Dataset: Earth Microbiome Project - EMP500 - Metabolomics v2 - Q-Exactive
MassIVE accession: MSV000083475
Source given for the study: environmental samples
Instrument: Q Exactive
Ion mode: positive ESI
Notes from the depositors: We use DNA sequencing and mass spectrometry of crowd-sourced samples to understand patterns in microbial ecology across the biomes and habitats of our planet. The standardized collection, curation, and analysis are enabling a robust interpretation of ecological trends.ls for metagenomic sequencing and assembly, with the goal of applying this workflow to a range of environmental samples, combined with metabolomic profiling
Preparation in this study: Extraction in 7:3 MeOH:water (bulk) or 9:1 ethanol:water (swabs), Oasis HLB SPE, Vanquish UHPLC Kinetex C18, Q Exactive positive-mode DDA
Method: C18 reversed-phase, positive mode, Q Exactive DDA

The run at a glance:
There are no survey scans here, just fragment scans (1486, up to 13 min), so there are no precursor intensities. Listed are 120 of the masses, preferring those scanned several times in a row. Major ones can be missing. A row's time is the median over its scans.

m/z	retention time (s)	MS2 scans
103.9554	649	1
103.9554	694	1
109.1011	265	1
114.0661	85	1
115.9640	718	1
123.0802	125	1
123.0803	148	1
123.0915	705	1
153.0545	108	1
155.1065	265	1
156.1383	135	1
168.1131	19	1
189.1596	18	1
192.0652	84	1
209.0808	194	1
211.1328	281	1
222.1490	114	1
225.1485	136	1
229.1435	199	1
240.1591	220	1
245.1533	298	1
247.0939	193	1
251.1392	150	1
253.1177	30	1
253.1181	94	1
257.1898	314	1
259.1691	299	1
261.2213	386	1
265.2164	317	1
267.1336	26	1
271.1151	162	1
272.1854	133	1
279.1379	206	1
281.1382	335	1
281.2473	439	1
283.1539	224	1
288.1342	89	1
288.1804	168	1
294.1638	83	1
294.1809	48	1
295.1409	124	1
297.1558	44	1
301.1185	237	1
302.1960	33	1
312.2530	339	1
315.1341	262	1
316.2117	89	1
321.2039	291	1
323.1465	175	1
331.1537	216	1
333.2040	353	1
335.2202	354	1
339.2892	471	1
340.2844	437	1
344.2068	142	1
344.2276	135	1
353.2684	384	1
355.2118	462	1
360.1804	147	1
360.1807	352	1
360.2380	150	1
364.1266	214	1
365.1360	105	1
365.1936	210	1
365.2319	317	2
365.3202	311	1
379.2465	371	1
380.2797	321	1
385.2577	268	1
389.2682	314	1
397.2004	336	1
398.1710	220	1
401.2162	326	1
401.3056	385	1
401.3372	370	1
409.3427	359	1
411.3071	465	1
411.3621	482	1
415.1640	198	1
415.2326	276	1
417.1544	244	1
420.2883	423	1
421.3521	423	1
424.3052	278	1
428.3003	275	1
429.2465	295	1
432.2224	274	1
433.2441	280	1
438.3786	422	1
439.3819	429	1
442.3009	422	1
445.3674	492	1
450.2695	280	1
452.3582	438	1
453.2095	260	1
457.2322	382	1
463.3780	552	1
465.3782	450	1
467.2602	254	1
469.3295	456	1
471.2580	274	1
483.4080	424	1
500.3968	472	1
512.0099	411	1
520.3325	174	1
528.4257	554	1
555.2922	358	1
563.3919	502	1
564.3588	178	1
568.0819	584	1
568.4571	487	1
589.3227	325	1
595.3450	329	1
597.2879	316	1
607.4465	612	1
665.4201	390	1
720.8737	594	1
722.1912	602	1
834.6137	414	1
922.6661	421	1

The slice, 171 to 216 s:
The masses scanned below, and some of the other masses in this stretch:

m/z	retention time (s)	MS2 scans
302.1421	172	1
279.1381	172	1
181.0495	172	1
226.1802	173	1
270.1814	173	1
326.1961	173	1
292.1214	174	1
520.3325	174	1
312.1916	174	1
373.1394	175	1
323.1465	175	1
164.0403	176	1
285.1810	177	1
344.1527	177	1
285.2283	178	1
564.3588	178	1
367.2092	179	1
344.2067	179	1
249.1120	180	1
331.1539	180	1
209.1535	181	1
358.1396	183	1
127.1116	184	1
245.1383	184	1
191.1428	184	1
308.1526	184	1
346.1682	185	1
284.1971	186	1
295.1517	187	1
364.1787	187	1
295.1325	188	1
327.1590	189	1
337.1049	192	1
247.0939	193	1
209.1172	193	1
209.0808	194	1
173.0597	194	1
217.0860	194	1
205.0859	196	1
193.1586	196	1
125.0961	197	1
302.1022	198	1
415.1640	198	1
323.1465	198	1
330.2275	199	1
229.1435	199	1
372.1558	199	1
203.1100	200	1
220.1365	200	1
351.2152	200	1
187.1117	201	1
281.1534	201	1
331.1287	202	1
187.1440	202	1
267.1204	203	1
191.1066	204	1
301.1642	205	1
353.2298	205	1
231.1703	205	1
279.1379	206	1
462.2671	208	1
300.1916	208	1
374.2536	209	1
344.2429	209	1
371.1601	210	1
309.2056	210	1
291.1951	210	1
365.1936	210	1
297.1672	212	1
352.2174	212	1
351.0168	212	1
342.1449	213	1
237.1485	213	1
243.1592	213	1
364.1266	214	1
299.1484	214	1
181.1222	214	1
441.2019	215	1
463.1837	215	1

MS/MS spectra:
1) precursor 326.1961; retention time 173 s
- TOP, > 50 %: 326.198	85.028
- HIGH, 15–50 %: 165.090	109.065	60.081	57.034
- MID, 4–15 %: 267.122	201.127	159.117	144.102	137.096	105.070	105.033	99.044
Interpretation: Level 3: CAR 10:3;O | C17H27NO5 | [M+H]+.

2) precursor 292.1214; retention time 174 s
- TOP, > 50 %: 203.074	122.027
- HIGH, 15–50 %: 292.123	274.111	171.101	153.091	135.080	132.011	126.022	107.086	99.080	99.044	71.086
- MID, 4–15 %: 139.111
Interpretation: Ion C12H22NO5S+, likely [M+H]+ of C12H21NO5S; structure open.

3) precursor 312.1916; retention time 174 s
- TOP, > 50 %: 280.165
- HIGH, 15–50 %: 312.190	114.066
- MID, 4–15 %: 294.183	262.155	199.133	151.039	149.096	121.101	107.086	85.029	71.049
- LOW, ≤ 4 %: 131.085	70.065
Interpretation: Best ion formula, uncertain: C15H26N3O4+.

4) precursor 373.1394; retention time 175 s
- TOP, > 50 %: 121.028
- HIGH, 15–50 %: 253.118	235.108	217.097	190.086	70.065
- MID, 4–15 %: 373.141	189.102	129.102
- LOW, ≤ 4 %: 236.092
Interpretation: Ion C19H21N2O6+, likely [M+H]+ of C19H20N2O6; structure open.
Possible structures for C19H20N2O6 [M+H]+ (probability):
2,5-bis[(2-hydroxybenzoyl)amino]pentanoic acid, O=C(NCCCC(NC(=O)c1ccccc1O)C(=O)O)c1ccccc1O: 14%
2,5-bis[(4-hydroxybenzoyl)amino]pentanoic acid, O=C(NCCCC(NC(=O)c1ccc(O)cc1)C(=O)O)c1ccc(O)cc1: 4%
something else: 82%

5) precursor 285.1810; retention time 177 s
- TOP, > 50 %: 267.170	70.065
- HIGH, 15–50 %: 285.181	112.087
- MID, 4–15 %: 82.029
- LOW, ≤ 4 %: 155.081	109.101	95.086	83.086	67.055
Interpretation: Best ion formula, uncertain: C14H25N2O4+. Another ion of the same compound would help confirm this.

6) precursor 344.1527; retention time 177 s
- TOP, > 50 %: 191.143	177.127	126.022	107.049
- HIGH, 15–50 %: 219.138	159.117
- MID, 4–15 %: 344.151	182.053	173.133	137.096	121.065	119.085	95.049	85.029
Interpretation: Best ion formula, uncertain: C16H26NO5S+.

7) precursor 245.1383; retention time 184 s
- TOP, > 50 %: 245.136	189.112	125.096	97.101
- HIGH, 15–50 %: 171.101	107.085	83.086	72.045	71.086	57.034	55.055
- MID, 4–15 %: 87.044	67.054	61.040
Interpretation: Mass differences fit C6H10O5 to 83.086. Low-mass fragments fit 125.096 C8H13O+, 107.085 C8H11+, 97.101 C7H13+, 83.086 C6H11+, 72.045 C3H6NO+.

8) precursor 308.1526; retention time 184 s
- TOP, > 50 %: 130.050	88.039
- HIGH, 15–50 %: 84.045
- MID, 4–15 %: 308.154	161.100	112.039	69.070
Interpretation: Tentatively the lipid FA 11:1;O amide of taurine (C13H25NO5S, [M+H]+). This scan alone may not settle the call.

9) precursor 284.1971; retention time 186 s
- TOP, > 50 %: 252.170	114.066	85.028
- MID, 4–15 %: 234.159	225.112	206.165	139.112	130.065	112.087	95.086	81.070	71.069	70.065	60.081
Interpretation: Ion C14H26N3O3+, likely [M+H]+ of C14H25N3O3; structure open.

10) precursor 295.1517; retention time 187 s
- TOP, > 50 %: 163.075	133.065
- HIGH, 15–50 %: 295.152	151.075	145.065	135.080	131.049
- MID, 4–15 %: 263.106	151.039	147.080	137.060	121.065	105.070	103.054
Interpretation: Best ion formula, uncertain: C14H24NaO5+. Another ion of the same compound would help confirm this.

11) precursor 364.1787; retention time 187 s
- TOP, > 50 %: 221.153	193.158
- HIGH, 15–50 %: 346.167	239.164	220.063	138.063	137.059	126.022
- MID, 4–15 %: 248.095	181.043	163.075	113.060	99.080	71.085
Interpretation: Ion C16H30NO6S+, likely [M+H]+ of C16H29NO6S; structure open.
Possible structures for C16H29NO6S [M+H]+ (probability):
CCCCCC(=O)CCC(=O)CCCCC(=O)NCCS(=O)(=O)O (in silico): 15%
CCCCCC(=O)CCCC(=O)CCCC(=O)NCCS(=O)(=O)O (in silico): 3%
something else: 82%

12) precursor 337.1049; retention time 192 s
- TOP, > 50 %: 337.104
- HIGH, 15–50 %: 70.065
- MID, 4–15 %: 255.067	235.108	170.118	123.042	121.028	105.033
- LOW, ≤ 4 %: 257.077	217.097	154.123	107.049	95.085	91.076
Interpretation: Low-mass fragments fit 170.118 C9H16NO2+, 154.123 C9H16NO+, 107.049 C7H7O+, 95.085 C7H11+, 70.065 C4H8N+.

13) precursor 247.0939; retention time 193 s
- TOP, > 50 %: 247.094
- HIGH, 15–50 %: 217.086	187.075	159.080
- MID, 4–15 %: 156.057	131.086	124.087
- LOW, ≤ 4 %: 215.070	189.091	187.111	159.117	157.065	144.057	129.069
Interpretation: Ion C12H16NaO4+, likely [M+Na]+ of C12H16O4; structure open. Another ion of the same compound would help confirm this.

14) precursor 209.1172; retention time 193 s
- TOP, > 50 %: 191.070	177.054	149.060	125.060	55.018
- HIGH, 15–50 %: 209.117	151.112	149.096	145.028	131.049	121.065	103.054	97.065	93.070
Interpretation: Composition C12H17O3+; not identified further.

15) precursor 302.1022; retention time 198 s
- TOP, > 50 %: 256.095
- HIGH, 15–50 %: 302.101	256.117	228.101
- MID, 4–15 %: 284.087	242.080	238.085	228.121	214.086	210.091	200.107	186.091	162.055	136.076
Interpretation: Ion C16H16NO5+, likely [M+H]+ of C16H15NO5; structure open.

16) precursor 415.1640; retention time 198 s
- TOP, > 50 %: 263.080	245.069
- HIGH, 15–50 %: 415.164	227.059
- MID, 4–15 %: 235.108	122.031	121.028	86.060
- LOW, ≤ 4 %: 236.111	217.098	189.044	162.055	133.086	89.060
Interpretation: Candidate ion formulas, none certain: C17H27N4O6S+ 0.28.

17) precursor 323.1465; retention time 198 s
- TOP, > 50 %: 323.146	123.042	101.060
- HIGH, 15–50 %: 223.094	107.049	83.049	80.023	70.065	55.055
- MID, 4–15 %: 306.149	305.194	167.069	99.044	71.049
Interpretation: Low-mass fragments fit 107.049 C7H7O+, 101.060 C5H9O2+, 83.049 C5H7O+, 70.065 C4H8N+, 55.055 C4H7+.

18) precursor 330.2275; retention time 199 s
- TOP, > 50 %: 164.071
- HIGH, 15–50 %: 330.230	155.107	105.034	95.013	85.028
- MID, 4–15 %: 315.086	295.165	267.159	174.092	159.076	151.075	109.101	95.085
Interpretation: Best ion formula, uncertain: C17H32NO5+.
Possible structures for C17H28O5 [M+NH4]+ (probability):
Arteether, CCOC1OC2OC3(C)CCC4C(C)CCC(C1C)C24OO3: 10%
something else: 90%

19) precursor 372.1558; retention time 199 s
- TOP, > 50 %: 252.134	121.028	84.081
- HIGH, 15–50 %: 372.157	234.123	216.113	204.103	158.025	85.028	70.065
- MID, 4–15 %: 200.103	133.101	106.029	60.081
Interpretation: Best ion formula, uncertain: C19H22N3O5+.
Possible structures for C19H21N3O5 [M+H]+ (probability):
O=C(NCCCCC(NC(=O)c1ccccc1O)C(=O)O)c1cccnc1 (in silico): 11%
something else: 89%

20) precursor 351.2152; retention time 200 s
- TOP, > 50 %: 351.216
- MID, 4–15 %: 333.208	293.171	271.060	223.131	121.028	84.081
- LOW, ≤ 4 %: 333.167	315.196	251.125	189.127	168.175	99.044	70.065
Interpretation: Low-mass fragments fit 168.175 C11H22N+, 99.044 C5H7O2+, 84.081 C5H10N+, 70.065 C4H8N+.

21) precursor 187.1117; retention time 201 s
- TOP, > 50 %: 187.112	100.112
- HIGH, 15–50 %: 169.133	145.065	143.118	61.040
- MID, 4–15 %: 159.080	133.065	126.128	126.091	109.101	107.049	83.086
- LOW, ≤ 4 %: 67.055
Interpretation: Composition C13H15O+; not identified further. This scan alone may not settle the call.

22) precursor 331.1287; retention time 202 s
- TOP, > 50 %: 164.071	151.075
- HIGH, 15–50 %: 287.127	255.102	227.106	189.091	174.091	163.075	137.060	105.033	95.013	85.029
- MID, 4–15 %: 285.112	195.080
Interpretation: Ion C17H19N2O5+, likely [M+H]+ of C17H18N2O5; structure open.

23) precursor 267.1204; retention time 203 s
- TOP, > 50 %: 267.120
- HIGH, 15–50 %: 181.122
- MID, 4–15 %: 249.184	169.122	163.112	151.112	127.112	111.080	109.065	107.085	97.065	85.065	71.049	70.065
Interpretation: Low-mass fragments fit 151.112 C10H15O+, 111.080 C7H11O+, 97.065 C6H9O+, 85.065 C5H9O+, 70.065 C4H8N+.

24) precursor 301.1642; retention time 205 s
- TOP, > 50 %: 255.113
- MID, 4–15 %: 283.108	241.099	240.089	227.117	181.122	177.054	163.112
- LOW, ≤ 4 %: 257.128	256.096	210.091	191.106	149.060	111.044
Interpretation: Composition C15H25O6+; not identified further. This scan alone may not settle the call. Some main peaks are unassigned, so the spectrum may be mixed.

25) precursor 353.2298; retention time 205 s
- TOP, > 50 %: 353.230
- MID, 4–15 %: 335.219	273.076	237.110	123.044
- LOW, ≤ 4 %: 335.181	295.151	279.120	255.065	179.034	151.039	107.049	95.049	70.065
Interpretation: Best ion formula, uncertain: C18H34NaO5+. This scan alone may not settle the call.

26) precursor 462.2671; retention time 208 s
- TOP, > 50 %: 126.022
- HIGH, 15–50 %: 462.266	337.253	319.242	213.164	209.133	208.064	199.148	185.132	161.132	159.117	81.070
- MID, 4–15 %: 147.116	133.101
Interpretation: Best ion formula, uncertain: C26H40NO4S+.

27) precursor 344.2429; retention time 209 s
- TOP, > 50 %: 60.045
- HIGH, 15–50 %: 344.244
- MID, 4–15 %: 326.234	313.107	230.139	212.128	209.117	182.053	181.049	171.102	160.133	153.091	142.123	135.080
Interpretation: Best ion formula, uncertain: C18H34NO5+.

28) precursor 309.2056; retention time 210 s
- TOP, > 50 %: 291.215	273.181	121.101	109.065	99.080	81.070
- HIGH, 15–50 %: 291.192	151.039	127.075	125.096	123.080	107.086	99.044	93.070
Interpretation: Composition C18H29O4+; not identified further.

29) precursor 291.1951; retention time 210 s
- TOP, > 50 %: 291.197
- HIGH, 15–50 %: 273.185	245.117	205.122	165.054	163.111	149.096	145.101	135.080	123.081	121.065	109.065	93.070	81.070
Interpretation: Composition C18H27O3+; not identified further.

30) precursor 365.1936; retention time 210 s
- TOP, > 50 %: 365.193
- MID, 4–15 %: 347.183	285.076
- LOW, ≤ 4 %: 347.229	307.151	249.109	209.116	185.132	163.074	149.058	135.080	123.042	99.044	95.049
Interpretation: Best ion formula, uncertain: C18H30NaO6+.

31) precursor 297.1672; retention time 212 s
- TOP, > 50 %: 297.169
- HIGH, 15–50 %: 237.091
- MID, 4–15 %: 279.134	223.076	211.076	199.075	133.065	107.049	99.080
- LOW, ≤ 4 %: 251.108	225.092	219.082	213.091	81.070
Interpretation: Best ion formula, uncertain: C14H26NaO5+. This spectrum alone may not be enough to confirm it.

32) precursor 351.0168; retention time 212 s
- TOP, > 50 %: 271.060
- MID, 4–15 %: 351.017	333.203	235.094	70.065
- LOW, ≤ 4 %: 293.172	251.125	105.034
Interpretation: Candidate ion formulas, none certain: C15H11O8S+ 0.20. Mass differences fit SO3 to 271.060. Low-mass fragments fit 70.065 C4H8N+.

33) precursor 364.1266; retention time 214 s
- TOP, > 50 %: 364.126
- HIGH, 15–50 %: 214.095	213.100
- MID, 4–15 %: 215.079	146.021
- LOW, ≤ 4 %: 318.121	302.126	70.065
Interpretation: Composition C18H19N3NaO4+; not identified further.

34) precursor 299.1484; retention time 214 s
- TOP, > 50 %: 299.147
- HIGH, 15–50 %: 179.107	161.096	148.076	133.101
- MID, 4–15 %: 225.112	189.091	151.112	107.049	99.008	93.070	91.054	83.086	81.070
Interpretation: Ion C15H23O6+, likely [M+H]+ of C15H22O6; structure open. This scan alone may not settle the call.

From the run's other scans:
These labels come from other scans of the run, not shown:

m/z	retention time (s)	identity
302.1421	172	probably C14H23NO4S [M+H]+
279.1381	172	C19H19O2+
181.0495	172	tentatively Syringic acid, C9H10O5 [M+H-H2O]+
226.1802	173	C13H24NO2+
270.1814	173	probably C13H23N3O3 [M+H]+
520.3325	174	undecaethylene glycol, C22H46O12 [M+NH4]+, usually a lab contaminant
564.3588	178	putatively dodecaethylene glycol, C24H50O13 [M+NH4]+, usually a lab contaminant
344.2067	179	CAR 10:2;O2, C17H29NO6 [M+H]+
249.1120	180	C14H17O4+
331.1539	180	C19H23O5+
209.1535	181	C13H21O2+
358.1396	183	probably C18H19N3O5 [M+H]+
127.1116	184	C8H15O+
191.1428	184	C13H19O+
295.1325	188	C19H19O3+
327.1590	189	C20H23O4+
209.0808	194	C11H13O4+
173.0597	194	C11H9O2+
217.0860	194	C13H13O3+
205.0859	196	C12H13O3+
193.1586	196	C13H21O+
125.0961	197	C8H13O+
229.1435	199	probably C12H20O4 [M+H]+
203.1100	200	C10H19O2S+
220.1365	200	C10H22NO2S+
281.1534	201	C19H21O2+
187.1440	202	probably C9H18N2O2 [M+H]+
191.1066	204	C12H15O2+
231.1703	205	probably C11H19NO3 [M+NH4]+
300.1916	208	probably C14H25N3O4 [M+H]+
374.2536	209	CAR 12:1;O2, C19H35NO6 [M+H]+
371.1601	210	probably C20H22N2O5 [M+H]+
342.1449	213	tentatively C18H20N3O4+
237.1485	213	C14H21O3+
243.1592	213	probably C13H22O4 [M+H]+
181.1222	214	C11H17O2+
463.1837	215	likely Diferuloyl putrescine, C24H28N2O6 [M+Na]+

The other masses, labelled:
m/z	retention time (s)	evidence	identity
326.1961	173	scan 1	CAR 10:3;O, C17H27NO5 [M+H]+
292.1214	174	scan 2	probably C12H21NO5S [M+H]+
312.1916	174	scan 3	tentatively C15H26N3O4+
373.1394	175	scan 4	probably C19H20N2O6 [M+H]+
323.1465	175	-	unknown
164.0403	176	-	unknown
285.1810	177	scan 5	tentatively C14H25N2O4+
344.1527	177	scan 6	tentatively C16H26NO5S+
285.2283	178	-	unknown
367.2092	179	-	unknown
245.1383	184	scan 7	unknown
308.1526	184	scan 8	tentatively FA 11:1;O amide of taurine, C13H25NO5S [M+H]+
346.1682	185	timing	probably [M+H-H2O]+ of the molecule that gives 364.1787 (C16H29NO6S)
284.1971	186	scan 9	probably C14H25N3O3 [M+H]+
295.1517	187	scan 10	tentatively C14H24NaO5+
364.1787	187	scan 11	probably C16H29NO6S [M+H]+
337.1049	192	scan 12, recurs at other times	unknown (perhaps background, or a peak's tail)
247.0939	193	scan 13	probably C12H16O4 [M+Na]+
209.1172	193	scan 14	C12H17O3+
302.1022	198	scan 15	probably C16H15NO5 [M+H]+
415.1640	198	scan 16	unknown
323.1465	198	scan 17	unknown
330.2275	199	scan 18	tentatively C17H32NO5+
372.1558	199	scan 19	tentatively C19H22N3O5+
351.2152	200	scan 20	unknown
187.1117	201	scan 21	probably C13H15O+
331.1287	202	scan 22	probably C17H18N2O5 [M+H]+
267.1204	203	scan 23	unknown
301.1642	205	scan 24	probably C15H25O6+ (the spectrum may be mixed)
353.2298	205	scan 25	tentatively C18H34NaO5+
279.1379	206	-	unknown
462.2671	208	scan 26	tentatively C26H40NO4S+
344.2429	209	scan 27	tentatively C18H34NO5+
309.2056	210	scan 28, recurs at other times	C18H29O4+ (perhaps background, or a peak's tail)
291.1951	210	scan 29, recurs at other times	C18H27O3+ (perhaps background, or a peak's tail)
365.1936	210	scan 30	tentatively C18H30NaO6+
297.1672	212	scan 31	tentatively C14H26NaO5+
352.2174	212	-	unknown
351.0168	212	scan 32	unknown
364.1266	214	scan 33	C18H19N3NaO4+
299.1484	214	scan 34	probably C15H22O6 [M+H]+
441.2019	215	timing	probably [M+H]+ of the molecule that gives 463.1837 (likely Diferuloyl putrescine)

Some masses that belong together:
- At 187 s, 2 masses probably come from one molecule, C16H29NO6S: 364.1787 [M+H]+ and 346.1682 [M+H-H2O]+.
- At 215 s, 2 masses probably come from one molecule, likely Diferuloyl putrescine (C24H28N2O6): 463.1837 [M+Na]+ and 441.2019 [M+H]+.